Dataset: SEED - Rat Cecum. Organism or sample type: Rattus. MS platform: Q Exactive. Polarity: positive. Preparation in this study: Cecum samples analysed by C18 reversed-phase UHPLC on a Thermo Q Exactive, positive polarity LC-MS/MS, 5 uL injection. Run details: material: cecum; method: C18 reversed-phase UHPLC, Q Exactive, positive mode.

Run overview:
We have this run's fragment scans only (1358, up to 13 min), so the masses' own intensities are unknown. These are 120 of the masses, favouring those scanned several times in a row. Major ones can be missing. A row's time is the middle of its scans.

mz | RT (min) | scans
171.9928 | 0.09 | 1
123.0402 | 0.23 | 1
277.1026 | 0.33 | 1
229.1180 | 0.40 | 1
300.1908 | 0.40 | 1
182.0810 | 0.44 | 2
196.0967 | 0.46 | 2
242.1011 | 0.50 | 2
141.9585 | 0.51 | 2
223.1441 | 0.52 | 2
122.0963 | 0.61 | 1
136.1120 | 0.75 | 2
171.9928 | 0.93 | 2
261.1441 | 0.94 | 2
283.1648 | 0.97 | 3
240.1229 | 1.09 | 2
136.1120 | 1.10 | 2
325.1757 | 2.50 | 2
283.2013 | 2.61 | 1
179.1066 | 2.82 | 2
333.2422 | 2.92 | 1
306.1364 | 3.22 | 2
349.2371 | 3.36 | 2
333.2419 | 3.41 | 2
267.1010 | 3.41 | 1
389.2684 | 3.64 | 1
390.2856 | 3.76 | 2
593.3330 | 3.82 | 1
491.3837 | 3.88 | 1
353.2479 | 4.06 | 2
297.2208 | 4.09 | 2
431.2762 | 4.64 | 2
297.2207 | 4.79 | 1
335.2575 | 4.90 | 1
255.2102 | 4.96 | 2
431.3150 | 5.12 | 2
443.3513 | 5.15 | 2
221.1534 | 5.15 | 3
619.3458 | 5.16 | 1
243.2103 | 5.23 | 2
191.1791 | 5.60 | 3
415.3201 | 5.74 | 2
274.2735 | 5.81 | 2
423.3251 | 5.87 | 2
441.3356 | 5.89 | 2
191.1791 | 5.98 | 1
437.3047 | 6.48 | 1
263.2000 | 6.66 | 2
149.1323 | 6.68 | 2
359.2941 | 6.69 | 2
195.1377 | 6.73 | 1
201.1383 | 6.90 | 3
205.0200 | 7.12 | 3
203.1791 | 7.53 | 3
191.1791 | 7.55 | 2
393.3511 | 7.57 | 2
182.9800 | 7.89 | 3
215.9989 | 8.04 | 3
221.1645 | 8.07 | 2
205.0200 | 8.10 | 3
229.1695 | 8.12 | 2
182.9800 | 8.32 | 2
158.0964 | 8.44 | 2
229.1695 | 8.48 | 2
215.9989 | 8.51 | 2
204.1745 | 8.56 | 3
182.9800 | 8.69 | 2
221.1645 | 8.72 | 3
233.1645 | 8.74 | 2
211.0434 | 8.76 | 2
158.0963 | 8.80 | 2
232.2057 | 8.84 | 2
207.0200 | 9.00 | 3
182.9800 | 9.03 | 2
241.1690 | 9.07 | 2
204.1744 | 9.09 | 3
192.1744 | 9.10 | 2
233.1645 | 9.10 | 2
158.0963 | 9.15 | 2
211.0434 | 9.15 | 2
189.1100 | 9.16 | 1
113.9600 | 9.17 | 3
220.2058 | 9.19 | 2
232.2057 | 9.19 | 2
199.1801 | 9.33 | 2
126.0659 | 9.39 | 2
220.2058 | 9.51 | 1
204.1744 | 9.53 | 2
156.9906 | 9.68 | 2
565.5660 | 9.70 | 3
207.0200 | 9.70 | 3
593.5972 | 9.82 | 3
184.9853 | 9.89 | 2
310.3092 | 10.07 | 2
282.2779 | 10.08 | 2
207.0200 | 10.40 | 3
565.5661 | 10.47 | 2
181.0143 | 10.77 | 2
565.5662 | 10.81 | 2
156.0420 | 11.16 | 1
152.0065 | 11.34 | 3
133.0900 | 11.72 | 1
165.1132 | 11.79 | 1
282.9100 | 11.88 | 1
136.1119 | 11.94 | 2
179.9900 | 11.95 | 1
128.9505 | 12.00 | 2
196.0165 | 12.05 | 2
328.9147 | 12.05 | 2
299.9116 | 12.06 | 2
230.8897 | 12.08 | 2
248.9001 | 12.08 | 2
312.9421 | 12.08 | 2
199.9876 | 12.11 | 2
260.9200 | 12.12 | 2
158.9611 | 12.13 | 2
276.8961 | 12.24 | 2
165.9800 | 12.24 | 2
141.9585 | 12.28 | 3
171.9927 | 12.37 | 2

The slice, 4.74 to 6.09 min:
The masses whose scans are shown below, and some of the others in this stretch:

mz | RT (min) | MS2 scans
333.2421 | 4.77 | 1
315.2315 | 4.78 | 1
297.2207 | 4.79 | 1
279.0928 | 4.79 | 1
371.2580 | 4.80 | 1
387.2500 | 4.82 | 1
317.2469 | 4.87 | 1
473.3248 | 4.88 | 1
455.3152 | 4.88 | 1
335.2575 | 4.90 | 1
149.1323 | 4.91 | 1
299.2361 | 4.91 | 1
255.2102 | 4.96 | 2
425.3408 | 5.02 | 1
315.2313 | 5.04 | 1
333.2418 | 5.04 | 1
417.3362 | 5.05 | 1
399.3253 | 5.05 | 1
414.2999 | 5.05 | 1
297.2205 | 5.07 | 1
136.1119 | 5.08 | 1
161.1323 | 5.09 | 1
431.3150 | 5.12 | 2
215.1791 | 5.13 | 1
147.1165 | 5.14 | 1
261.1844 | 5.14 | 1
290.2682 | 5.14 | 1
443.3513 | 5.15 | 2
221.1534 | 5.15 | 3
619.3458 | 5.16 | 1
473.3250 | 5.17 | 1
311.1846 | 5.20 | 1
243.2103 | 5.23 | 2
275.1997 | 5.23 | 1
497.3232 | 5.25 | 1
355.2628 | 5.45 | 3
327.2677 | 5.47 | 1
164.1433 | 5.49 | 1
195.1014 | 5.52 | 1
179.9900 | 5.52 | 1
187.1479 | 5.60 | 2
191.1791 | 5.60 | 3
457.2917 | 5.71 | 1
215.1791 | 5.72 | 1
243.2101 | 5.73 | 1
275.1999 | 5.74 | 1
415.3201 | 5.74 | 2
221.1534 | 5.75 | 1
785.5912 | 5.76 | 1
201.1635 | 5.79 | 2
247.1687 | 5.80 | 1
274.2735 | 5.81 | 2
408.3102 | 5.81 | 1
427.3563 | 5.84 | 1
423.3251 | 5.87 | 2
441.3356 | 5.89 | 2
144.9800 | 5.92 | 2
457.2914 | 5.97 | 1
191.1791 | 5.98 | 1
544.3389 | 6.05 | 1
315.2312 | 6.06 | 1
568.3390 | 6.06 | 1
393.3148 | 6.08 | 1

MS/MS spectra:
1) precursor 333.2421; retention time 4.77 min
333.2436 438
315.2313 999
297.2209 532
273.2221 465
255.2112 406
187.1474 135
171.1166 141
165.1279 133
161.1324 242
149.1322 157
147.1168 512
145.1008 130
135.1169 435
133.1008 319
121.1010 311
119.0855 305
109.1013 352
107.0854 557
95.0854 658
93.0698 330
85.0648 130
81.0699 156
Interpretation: Likely formula C21H32O3 ([M+H]+, ion C21H33O3+).
Assigned peaks:
333.2436 C21H33O3+ (precursor)
315.2313 C21H31O2+ (loss of H2O)
297.2209 C21H29O+ (loss of 2 H2O)
255.2112 C19H27+ (loss of C2H6O3)
187.1474 C14H19+
171.1166 C13H15+
165.1279 C11H17O+
161.1324 C12H17+
149.1322 C11H17+
147.1168 C11H15+
145.1008 C11H13+
135.1169 C10H15+
133.1008 C10H13+
121.1010 C9H13+
119.0855 C9H11+
109.1013 C8H13+
107.0854 C8H11+
95.0854 C7H11+
93.0698 C7H9+
85.0648 C5H9O+
81.0699 C6H9+
Chance of each structure for C21H32O3 [M+H]+:
Alfaxalone, CC(=O)C1CCC2C3CCC4CC(O)CCC4(C)C3C(=O)CC12C, p=0.24
CC(=O)C1CCC2C3CCC4CCC(O)CC4(C)C3C(=O)CC12C, p=0.06
CC(=O)C1CCC2C3CCC4CCCC(O)C4(C)C3C(=O)CC12C, p=0.05
CC(=O)C1CCC2C3CCC4CC(O)C(=O)CC4(C)C3CCC12C, p=0.05
CC(=O)C1CCC2(C)C(CCC3C4CCC(=O)OC4(C)CCC32)C1 (in silico), p=0.03
not listed, p=0.57

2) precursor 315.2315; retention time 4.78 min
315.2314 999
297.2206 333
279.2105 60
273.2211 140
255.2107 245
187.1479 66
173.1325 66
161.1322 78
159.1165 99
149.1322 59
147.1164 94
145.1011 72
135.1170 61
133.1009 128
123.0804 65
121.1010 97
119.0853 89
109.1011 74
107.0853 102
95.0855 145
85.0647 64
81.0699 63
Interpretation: Comes out with scan 1, and together they fit one molecule, C21H32O3, as [M+H]+ there and [M+H-H2O]+ here. The ion is then C21H31O2+.
Assigned peaks:
315.2314 C21H31O2+ (precursor)
297.2206 C21H29O+ (loss of H2O)
279.2105 C21H27+ (loss of 2 H2O)
273.2211 C19H29O+ (loss of C2H2O)
255.2107 C19H27+ (loss of C2H4O2)
187.1479 C14H19+
173.1325 C13H17+
161.1322 C12H17+
159.1165 C12H15+
149.1322 C11H17+
147.1164 C11H15+
145.1011 C11H13+
135.1170 C10H15+
133.1009 C10H13+
123.0804 C8H11O+
121.1010 C9H13+
119.0853 C9H11+
109.1011 C8H13+
107.0853 C8H11+
95.0855 C7H11+
85.0647 C5H9O+
81.0699 C6H9+

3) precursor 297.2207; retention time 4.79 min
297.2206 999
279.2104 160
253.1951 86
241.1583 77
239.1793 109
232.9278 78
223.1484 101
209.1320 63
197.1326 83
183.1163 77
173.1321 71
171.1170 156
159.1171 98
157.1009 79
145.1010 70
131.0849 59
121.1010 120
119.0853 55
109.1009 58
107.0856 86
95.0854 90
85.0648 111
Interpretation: Elutes with scan 1, and the two masses fit one molecule, C21H32O3, as [M+H]+ there and [M+H-2H2O]+ here. The ion is then C21H29O+.
Assigned peaks:
297.2206 C21H29O+ (precursor)
279.2104 C21H27+ (loss of H2O)
253.1951 C19H25+ (loss of C2H4O)
241.1583 C17H21O+ (loss of C4H8)
239.1793 C18H23+ (loss of C3H6O)
223.1484 C17H19+ (loss of C4H10O)
209.1320 C16H17+ (loss of C5H12O)
197.1326 C15H17+
183.1163 C14H15+
173.1321 C13H17+
171.1170 C13H15+
159.1171 C12H15+
157.1009 C12H13+
145.1010 C11H13+
131.0849 C10H11+
121.1010 C9H13+
119.0853 C9H11+
109.1009 C8H13+
107.0856 C8H11+
95.0854 C7H11+
85.0648 C5H9O+

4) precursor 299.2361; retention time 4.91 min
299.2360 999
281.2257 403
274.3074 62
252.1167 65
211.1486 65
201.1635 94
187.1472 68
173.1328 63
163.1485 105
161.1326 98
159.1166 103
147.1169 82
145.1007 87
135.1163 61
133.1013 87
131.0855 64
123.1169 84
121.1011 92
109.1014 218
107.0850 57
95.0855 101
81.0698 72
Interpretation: The ion is C21H31O+.
Assigned peaks:
299.2360 C21H31O+ (precursor)
281.2257 C21H29+ (loss of H2O)
211.1486 C16H19+ (loss of C5H12O)
201.1635 C15H21+ (loss of C6H10O)
187.1472 C14H19+
173.1328 C13H17+
163.1485 C12H19+
161.1326 C12H17+
159.1166 C12H15+
147.1169 C11H15+
145.1007 C11H13+
135.1163 C10H15+
133.1013 C10H13+
131.0855 C10H11+
123.1169 C9H15+
121.1011 C9H13+
109.1014 C8H13+
107.0850 C8H11+
95.0855 C7H11+
81.0698 C6H9+
Chance of each structure for C21H32O2 [M+H-H2O]+:
5beta-pregnan-3,20-dione, CC(=O)C1CCC2C3CCC4CC(=O)CCC4(C)C3CCC12C, p=0.36
not listed, p=0.64

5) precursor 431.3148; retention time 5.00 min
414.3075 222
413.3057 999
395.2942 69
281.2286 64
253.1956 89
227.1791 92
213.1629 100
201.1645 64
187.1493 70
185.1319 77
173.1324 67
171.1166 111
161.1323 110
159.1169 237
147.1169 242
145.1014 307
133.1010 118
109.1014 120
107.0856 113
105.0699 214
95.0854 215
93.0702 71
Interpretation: The ion is C27H43O4+. Class: Steroids and steroid derivatives.
Assigned peaks:
413.3057 C27H41O3+ (loss of H2O)
395.2942 C27H39O2+ (loss of 2 H2O)
253.1956 C19H25+
227.1791 C17H23+
213.1629 C16H21+
201.1645 C15H21+
185.1319 C14H17+
173.1324 C13H17+
171.1166 C13H15+
161.1323 C12H17+
159.1169 C12H15+
147.1169 C11H15+
145.1014 C11H13+
133.1010 C10H13+
109.1014 C8H13+
107.0856 C8H11+
105.0699 C8H9+
95.0854 C7H11+
93.0702 C7H9+

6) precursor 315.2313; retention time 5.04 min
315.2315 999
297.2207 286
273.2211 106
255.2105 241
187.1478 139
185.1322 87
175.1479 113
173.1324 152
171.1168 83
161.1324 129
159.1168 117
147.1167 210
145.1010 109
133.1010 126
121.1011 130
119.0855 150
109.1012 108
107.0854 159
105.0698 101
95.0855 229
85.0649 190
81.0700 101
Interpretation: The ion is C21H31O2+. Class: Steroids and steroid derivatives.
Assigned peaks:
315.2315 C21H31O2+ (precursor)
297.2207 C21H29O+ (loss of H2O)
273.2211 C19H29O+ (loss of C2H2O)
255.2105 C19H27+ (loss of C2H4O2)
187.1478 C14H19+
185.1322 C14H17+
175.1479 C13H19+
173.1324 C13H17+
171.1168 C13H15+
161.1324 C12H17+
159.1168 C12H15+
147.1167 C11H15+
145.1010 C11H13+
133.1010 C10H13+
121.1011 C9H13+
119.0855 C9H11+
109.1012 C8H13+
107.0854 C8H11+
105.0698 C8H9+
95.0855 C7H11+
85.0649 C5H9O+
81.0700 C6H9+

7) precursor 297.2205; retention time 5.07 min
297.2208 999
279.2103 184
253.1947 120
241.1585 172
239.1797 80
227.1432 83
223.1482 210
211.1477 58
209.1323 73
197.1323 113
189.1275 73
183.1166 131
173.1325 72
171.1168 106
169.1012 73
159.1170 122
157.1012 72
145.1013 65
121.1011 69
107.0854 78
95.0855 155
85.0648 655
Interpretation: The ion is C21H29O+. Class: Steroids and steroid derivatives.
Assigned peaks:
297.2208 C21H29O+ (precursor)
279.2103 C21H27+ (loss of H2O)
253.1947 C19H25+ (loss of C2H4O)
241.1585 C17H21O+ (loss of C4H8)
239.1797 C18H23+ (loss of C3H6O)
227.1432 C16H19O+ (loss of C5H10)
223.1482 C17H19+ (loss of C4H10O)
211.1477 C16H19+ (loss of C5H10O)
209.1323 C16H17+ (loss of C5H12O)
197.1323 C15H17+
189.1275 C13H17O+
183.1166 C14H15+
173.1325 C13H17+
171.1168 C13H15+
169.1012 C13H13+
159.1170 C12H15+
157.1012 C12H13+
145.1013 C11H13+
121.1011 C9H13+
107.0854 C8H11+
95.0855 C7H11+
85.0648 C5H9O+

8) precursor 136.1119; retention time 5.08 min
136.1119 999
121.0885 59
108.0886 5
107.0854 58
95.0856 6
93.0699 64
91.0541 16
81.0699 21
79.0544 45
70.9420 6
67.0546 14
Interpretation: The ion is C9H14N+.
Assigned peaks:
136.1119 C9H14N+ (precursor)
121.0885 C8H11N+•
107.0854 C8H11+ (loss of CH3N)
95.0856 C7H11+ (loss of C2H3N)
93.0699 C7H9+ (loss of C2H5N)
91.0541 C7H7+ (loss of C2H7N)
81.0699 C6H9+ (loss of C3H5N)
79.0544 C6H7+ (loss of C3H7N)
67.0546 C5H7+ (loss of C4H7N)

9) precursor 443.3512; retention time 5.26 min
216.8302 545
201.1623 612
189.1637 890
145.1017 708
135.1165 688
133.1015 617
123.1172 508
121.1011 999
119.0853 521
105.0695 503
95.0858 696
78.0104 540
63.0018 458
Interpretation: The ion is C29H47O3+.
Assigned peaks:
189.1637 C14H21+
145.1017 C11H13+
135.1165 C10H15+
133.1015 C10H13+
123.1172 C9H15+
121.1011 C9H13+
119.0853 C9H11+
105.0695 C8H9+
95.0858 C7H11+
Chance of each structure for C29H46O3 [M+H]+:
CC(=O)C1CCC2(C=O)CCC3(C)C(CCC4C5(C)CCC(O)C(C)(C)C5CCC43C)C12, p=0.07
CC1CCC23COC4(CCC5C6(C)CCC(O)C(C)(C)C6CCC5(C)C4(C)CC2=O)C3C1, p=0.04
not listed, p=0.89

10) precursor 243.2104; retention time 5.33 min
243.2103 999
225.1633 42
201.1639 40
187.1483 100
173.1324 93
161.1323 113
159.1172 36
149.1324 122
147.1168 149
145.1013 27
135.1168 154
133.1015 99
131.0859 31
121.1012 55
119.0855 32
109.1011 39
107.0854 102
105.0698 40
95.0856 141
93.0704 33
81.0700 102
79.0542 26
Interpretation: The ion is C18H27+.
Assigned peaks:
243.2103 C18H27+ (precursor)
201.1639 C15H21+ (loss of C3H6)
187.1483 C14H19+ (loss of C4H8)
173.1324 C13H17+ (loss of C5H10)
161.1323 C12H17+ (loss of C6H10)
159.1172 C12H15+ (loss of C6H12)
149.1324 C11H17+ (loss of C7H10)
147.1168 C11H15+ (loss of C7H12)
145.1013 C11H13+ (loss of C7H14)
135.1168 C10H15+
133.1015 C10H13+
131.0859 C10H11+
121.1012 C9H13+
119.0855 C9H11+
109.1011 C8H13+
107.0854 C8H11+
105.0698 C8H9+
95.0856 C7H11+
93.0704 C7H9+
81.0700 C6H9+
79.0542 C6H7+

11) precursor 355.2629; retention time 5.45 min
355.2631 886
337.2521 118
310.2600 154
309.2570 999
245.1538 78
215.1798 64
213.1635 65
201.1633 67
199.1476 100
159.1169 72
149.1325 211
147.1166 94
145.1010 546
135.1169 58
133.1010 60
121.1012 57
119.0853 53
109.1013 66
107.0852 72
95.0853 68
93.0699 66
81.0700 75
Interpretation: The ion is C24H35O2+. Class: Steroids and steroid derivatives.
Assigned peaks:
355.2631 C24H35O2+ (precursor)
337.2521 C24H33O+ (loss of H2O)
309.2570 C23H33+ (loss of CH2O2)
245.1538 C16H21O2+
215.1798 C16H23+
213.1635 C16H21+
201.1633 C15H21+
199.1476 C15H19+
159.1169 C12H15+
149.1325 C11H17+
147.1166 C11H15+
145.1010 C11H13+
135.1169 C10H15+
133.1010 C10H13+
121.1012 C9H13+
119.0853 C9H11+
109.1013 C8H13+
107.0852 C8H11+
95.0853 C7H11+
93.0699 C7H9+
81.0700 C6H9+

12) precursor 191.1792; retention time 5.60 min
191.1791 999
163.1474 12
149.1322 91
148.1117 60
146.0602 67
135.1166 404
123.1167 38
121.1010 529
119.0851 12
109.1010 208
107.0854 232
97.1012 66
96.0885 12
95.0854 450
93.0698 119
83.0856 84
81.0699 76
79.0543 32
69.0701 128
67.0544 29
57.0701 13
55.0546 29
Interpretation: The ion is C14H23+.
Assigned peaks:
191.1791 C14H23+ (precursor)
149.1322 C11H17+ (loss of C3H6)
135.1166 C10H15+ (loss of C4H8)
123.1167 C9H15+ (loss of C5H8)
121.1010 C9H13+ (loss of C5H10)
109.1010 C8H13+ (loss of C6H10)
107.0854 C8H11+ (loss of C6H12)
97.1012 C7H13+ (loss of C7H10)
95.0854 C7H11+ (loss of C7H12)
93.0698 C7H9+ (loss of C7H14)
83.0856 C6H11+
81.0699 C6H9+
79.0543 C6H7+
69.0701 C5H9+
67.0544 C5H7+
55.0546 C4H7+

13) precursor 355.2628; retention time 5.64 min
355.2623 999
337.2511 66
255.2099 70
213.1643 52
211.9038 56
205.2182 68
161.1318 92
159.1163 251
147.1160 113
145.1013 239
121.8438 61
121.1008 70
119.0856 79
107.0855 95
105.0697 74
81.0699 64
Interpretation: The ion is C24H35O2+. Class: Steroids and steroid derivatives.
Assigned peaks:
355.2623 C24H35O2+ (precursor)
255.2099 C19H27+
213.1643 C16H21+
161.1318 C12H17+
159.1163 C12H15+
147.1160 C11H15+
145.1013 C11H13+
121.1008 C9H13+
119.0856 C9H11+
107.0855 C8H11+
105.0697 C8H9+
81.0699 C6H9+

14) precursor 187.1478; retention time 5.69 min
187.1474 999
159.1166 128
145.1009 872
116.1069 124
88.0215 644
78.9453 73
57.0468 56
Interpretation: The ion is C14H19+.
Assigned peaks:
187.1474 C14H19+ (precursor)
159.1166 C12H15+ (loss of C2H4)
145.1009 C11H13+ (loss of C3H6)

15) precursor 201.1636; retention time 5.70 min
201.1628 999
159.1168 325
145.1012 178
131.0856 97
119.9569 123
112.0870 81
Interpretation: The ion is C15H21+.
Assigned peaks:
201.1628 C15H21+ (precursor)
159.1168 C12H15+ (loss of C3H6)
145.1012 C11H13+ (loss of C4H8)
131.0856 C10H11+ (loss of C5H10)

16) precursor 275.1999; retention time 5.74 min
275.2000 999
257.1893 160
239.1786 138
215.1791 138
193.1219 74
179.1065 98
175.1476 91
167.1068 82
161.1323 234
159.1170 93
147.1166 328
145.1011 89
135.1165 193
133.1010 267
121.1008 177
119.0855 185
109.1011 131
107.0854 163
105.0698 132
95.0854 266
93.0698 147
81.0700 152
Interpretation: The ion is C18H27O2+. Class: Fatty Acyls.
Assigned peaks:
275.2000 C18H27O2+ (precursor)
257.1893 C18H25O+ (loss of H2O)
239.1786 C18H23+ (loss of 2 H2O)
215.1791 C16H23+ (loss of C2H4O2)
193.1219 C12H17O2+ (loss of C6H10)
179.1065 C11H15O2+ (loss of C7H12)
175.1476 C13H19+
167.1068 C10H15O2+
161.1323 C12H17+
159.1170 C12H15+
147.1166 C11H15+
145.1011 C11H13+
135.1165 C10H15+
133.1010 C10H13+
121.1008 C9H13+
119.0855 C9H11+
109.1011 C8H13+
107.0854 C8H11+
105.0698 C8H9+
95.0854 C7H11+
93.0698 C7H9+
81.0700 C6H9+

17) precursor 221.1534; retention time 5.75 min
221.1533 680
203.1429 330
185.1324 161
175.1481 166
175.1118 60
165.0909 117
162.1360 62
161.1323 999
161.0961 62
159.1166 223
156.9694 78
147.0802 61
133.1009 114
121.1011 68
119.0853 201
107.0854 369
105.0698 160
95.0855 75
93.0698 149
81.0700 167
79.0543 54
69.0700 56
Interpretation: Likely formula C14H20O2 ([M+H]+, ion C14H21O2+).
Assigned peaks:
221.1533 C14H21O2+ (precursor)
203.1429 C14H19O+ (loss of H2O)
185.1324 C14H17+ (loss of 2 H2O)
175.1481 C13H19+ (loss of CH2O2)
175.1118 C12H15O+ (loss of C2H6O)
165.0909 C10H13O2+ (loss of C4H8)
161.1323 C12H17+ (loss of C2H4O2)
161.0961 C11H13O+ (loss of C3H8O)
159.1166 C12H15+ (loss of C2H6O2)
147.0802 C10H11O+ (loss of C4H10O)
133.1009 C10H13+ (loss of C4H8O2)
121.1011 C9H13+
119.0853 C9H11+
107.0854 C8H11+
105.0698 C8H9+
95.0855 C7H11+
93.0698 C7H9+
81.0700 C6H9+
79.0543 C6H7+
69.0700 C5H9+

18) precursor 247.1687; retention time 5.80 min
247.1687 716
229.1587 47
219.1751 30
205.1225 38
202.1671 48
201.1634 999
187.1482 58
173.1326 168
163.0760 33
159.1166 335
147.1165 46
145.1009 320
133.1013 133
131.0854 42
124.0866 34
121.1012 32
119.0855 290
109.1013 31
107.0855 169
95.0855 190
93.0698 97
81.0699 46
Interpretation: The ion is C16H23O2+. May be an in-source fragment.
Assigned peaks:
247.1687 C16H23O2+ (precursor)
229.1587 C16H21O+ (loss of H2O)
201.1634 C15H21+ (loss of CH2O2)
187.1482 C14H19+ (loss of C2H4O2)
173.1326 C13H17+ (loss of C3H6O2)
159.1166 C12H15+ (loss of C4H8O2)
147.1165 C11H15+
145.1009 C11H13+
133.1013 C10H13+
131.0854 C10H11+
119.0855 C9H11+
107.0855 C8H11+
95.0855 C7H11+
93.0698 C7H9+
81.0699 C6H9+

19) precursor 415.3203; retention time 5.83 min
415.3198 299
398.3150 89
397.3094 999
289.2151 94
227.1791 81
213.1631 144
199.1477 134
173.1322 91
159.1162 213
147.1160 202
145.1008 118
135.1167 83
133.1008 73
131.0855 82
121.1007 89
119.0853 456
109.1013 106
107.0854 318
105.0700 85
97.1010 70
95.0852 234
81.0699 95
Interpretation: The ion is C27H43O3+. Class: Steroids and steroid derivatives.
Assigned peaks:
415.3198 C27H43O3+ (precursor)
397.3094 C27H41O2+ (loss of H2O)
289.2151 C19H29O2+
227.1791 C17H23+
213.1631 C16H21+
199.1477 C15H19+
173.1322 C13H17+
159.1162 C12H15+
147.1160 C11H15+
145.1008 C11H13+
135.1167 C10H15+
133.1008 C10H13+
131.0855 C10H11+
121.1007 C9H13+
119.0853 C9H11+
109.1013 C8H13+
107.0854 C8H11+
105.0700 C8H9+
97.1010 C7H13+
95.0852 C7H11+
81.0699 C6H9+

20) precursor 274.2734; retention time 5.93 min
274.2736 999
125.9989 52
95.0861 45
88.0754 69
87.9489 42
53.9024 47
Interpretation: The ion is C16H36NO2+.

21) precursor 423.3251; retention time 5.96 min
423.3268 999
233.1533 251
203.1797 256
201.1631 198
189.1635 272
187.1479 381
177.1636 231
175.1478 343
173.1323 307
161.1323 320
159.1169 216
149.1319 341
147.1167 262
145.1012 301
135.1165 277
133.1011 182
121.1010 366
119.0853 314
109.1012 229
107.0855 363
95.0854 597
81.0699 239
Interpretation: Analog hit: Ursolic acid | CC1CCC2(C(=O)O)CCC3(C)C(=CCC4C5(C)CCC(O)C(C)(C)C5CCC43C)C2C1C | [M+H-H2O]+ | delta -16.0313 | -CH4. That gives C29H43O2+. The link is tentative.
Assigned peaks:
423.3268 C29H43O2+ (precursor)
233.1533 C15H21O2+
203.1797 C15H23+
201.1631 C15H21+
189.1635 C14H21+
187.1479 C14H19+
177.1636 C13H21+
175.1478 C13H19+
173.1323 C13H17+
161.1323 C12H17+
159.1169 C12H15+
149.1319 C11H17+
147.1167 C11H15+
145.1012 C11H13+
135.1165 C10H15+
133.1011 C10H13+
121.1010 C9H13+
119.0853 C9H11+
109.1012 C8H13+
107.0855 C8H11+
95.0854 C7H11+
81.0699 C6H9+

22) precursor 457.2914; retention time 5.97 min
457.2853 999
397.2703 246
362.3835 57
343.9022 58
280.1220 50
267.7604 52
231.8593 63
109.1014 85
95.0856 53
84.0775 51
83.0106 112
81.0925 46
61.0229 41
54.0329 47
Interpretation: Mass differences fit C2H4O2 to 397.2703. Low-mass fragments fit 109.1014 C8H13+, 95.0856 C7H11+.

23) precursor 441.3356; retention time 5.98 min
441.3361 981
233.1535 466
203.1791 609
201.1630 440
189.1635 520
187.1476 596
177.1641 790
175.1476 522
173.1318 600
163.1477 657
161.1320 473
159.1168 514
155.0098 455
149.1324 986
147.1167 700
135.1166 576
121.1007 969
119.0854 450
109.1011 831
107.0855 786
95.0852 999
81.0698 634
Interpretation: The ion is C29H45O3+.
Assigned peaks:
441.3361 C29H45O3+ (precursor)
233.1535 C15H21O2+
203.1791 C15H23+
201.1630 C15H21+
189.1635 C14H21+
187.1476 C14H19+
177.1641 C13H21+
175.1476 C13H19+
173.1318 C13H17+
163.1477 C12H19+
161.1320 C12H17+
159.1168 C12H15+
149.1324 C11H17+
147.1167 C11H15+
135.1166 C10H15+
121.1007 C9H13+
119.0854 C9H11+
109.1011 C8H13+
107.0855 C8H11+
95.0852 C7H11+
81.0698 C6H9+

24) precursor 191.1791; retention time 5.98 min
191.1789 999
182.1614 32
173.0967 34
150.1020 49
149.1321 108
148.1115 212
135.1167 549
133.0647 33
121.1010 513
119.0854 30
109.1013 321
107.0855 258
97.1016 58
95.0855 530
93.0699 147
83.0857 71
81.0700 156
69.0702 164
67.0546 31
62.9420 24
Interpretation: The ion is C14H23+.
Assigned peaks:
191.1789 C14H23+ (precursor)
149.1321 C11H17+ (loss of C3H6)
135.1167 C10H15+ (loss of C4H8)
121.1010 C9H13+ (loss of C5H10)
119.0854 C9H11+ (loss of C5H12)
109.1013 C8H13+ (loss of C6H10)
107.0855 C8H11+ (loss of C6H12)
97.1016 C7H13+ (loss of C7H10)
95.0855 C7H11+ (loss of C7H12)
93.0699 C7H9+ (loss of C7H14)
83.0857 C6H11+
81.0700 C6H9+
69.0702 C5H9+
67.0546 C5H7+

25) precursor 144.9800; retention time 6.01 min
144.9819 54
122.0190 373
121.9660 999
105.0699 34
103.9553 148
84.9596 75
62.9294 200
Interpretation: Reads as inorganic or metal-containing ion.

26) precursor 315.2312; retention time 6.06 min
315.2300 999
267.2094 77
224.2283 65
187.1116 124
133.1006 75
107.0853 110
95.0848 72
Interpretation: The ion is C21H31O2+.
Assigned peaks:
315.2300 C21H31O2+ (precursor)
187.1116 C13H15O+
133.1006 C10H13+
107.0853 C8H11+
95.0848 C7H11+

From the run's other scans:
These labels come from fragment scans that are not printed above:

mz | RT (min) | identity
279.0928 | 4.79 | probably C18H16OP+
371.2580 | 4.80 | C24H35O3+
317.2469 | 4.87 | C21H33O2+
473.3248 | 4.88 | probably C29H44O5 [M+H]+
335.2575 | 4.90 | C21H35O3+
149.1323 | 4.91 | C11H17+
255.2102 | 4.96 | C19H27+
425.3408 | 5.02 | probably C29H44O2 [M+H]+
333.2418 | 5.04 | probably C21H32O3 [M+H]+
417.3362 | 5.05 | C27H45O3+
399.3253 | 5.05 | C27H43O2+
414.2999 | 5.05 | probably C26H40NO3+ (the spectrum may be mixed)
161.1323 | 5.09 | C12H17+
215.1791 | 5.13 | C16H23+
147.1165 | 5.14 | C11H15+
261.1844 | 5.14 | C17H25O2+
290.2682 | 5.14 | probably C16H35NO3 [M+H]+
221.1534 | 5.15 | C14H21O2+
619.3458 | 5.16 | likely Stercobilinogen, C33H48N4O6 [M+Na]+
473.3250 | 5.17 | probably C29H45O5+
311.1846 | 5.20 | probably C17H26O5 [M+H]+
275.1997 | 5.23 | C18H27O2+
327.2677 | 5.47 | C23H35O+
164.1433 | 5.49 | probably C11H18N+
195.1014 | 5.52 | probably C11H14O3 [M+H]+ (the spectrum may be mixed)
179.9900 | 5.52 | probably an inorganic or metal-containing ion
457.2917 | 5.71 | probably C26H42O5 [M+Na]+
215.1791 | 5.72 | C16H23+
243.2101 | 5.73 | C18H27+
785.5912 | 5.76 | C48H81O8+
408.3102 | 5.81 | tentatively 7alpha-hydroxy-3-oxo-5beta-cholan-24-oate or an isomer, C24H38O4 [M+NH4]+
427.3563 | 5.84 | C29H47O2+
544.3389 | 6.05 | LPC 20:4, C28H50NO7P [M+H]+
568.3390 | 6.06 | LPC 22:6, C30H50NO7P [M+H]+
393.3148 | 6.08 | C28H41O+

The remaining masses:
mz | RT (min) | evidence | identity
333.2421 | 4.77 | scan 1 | probably C21H32O3 [M+H]+
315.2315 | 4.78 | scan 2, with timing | probably [M+H-H2O]+ of the molecule that gives 333.2421 (C21H32O3)
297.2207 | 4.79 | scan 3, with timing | probably [M+H-2H2O]+ of the molecule that gives 333.2421 (C21H32O3)
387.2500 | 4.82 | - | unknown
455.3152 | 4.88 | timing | probably [M+H-H2O]+ of the molecule that gives 473.3248 (C29H44O5)
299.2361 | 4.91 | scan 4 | C21H31O+
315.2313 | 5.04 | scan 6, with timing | probably [M+H-H2O]+ of the molecule that gives 333.2418 (C21H32O3)
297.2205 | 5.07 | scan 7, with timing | probably [M+H-2H2O]+ of the molecule that gives 333.2418 (C21H32O3)
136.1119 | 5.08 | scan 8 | C9H14N+
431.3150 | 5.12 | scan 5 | C27H43O4+
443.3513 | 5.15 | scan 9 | C29H47O3+
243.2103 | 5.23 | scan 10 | C18H27+
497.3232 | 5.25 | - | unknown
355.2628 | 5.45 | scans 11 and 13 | C24H35O2+
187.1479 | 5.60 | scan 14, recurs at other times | C14H19+ (perhaps background, or a peak's tail)
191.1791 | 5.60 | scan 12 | C14H23+
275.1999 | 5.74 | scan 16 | C18H27O2+
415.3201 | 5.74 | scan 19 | C27H43O3+
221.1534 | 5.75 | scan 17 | probably C14H20O2 [M+H]+
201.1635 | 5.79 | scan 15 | C15H21+
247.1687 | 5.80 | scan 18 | C16H23O2+
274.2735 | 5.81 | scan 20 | probably C16H36NO2+
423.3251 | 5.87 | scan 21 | C29H43O2+
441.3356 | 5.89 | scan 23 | C29H45O3+
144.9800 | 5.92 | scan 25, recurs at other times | probably an inorganic or metal-containing ion (perhaps background, or a peak's tail)
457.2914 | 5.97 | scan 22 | unknown
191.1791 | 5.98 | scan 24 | C14H23+
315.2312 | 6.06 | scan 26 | C21H31O2+

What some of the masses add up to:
- At 4.77 min, 3 masses probably come from one molecule, C21H32O3: 333.2421 [M+H]+, 315.2315 [M+H-H2O]+ and 297.2207 [M+H-2H2O]+.
- At 4.88 min, 2 masses probably come from one molecule, C29H44O5: 473.3248 [M+H]+ and 455.3152 [M+H-H2O]+.
- At 5.04 min, 3 masses probably come from one molecule, C21H32O3: 333.2418 [M+H]+, 315.2313 [M+H-H2O]+ and 297.2205 [M+H-2H2O]+.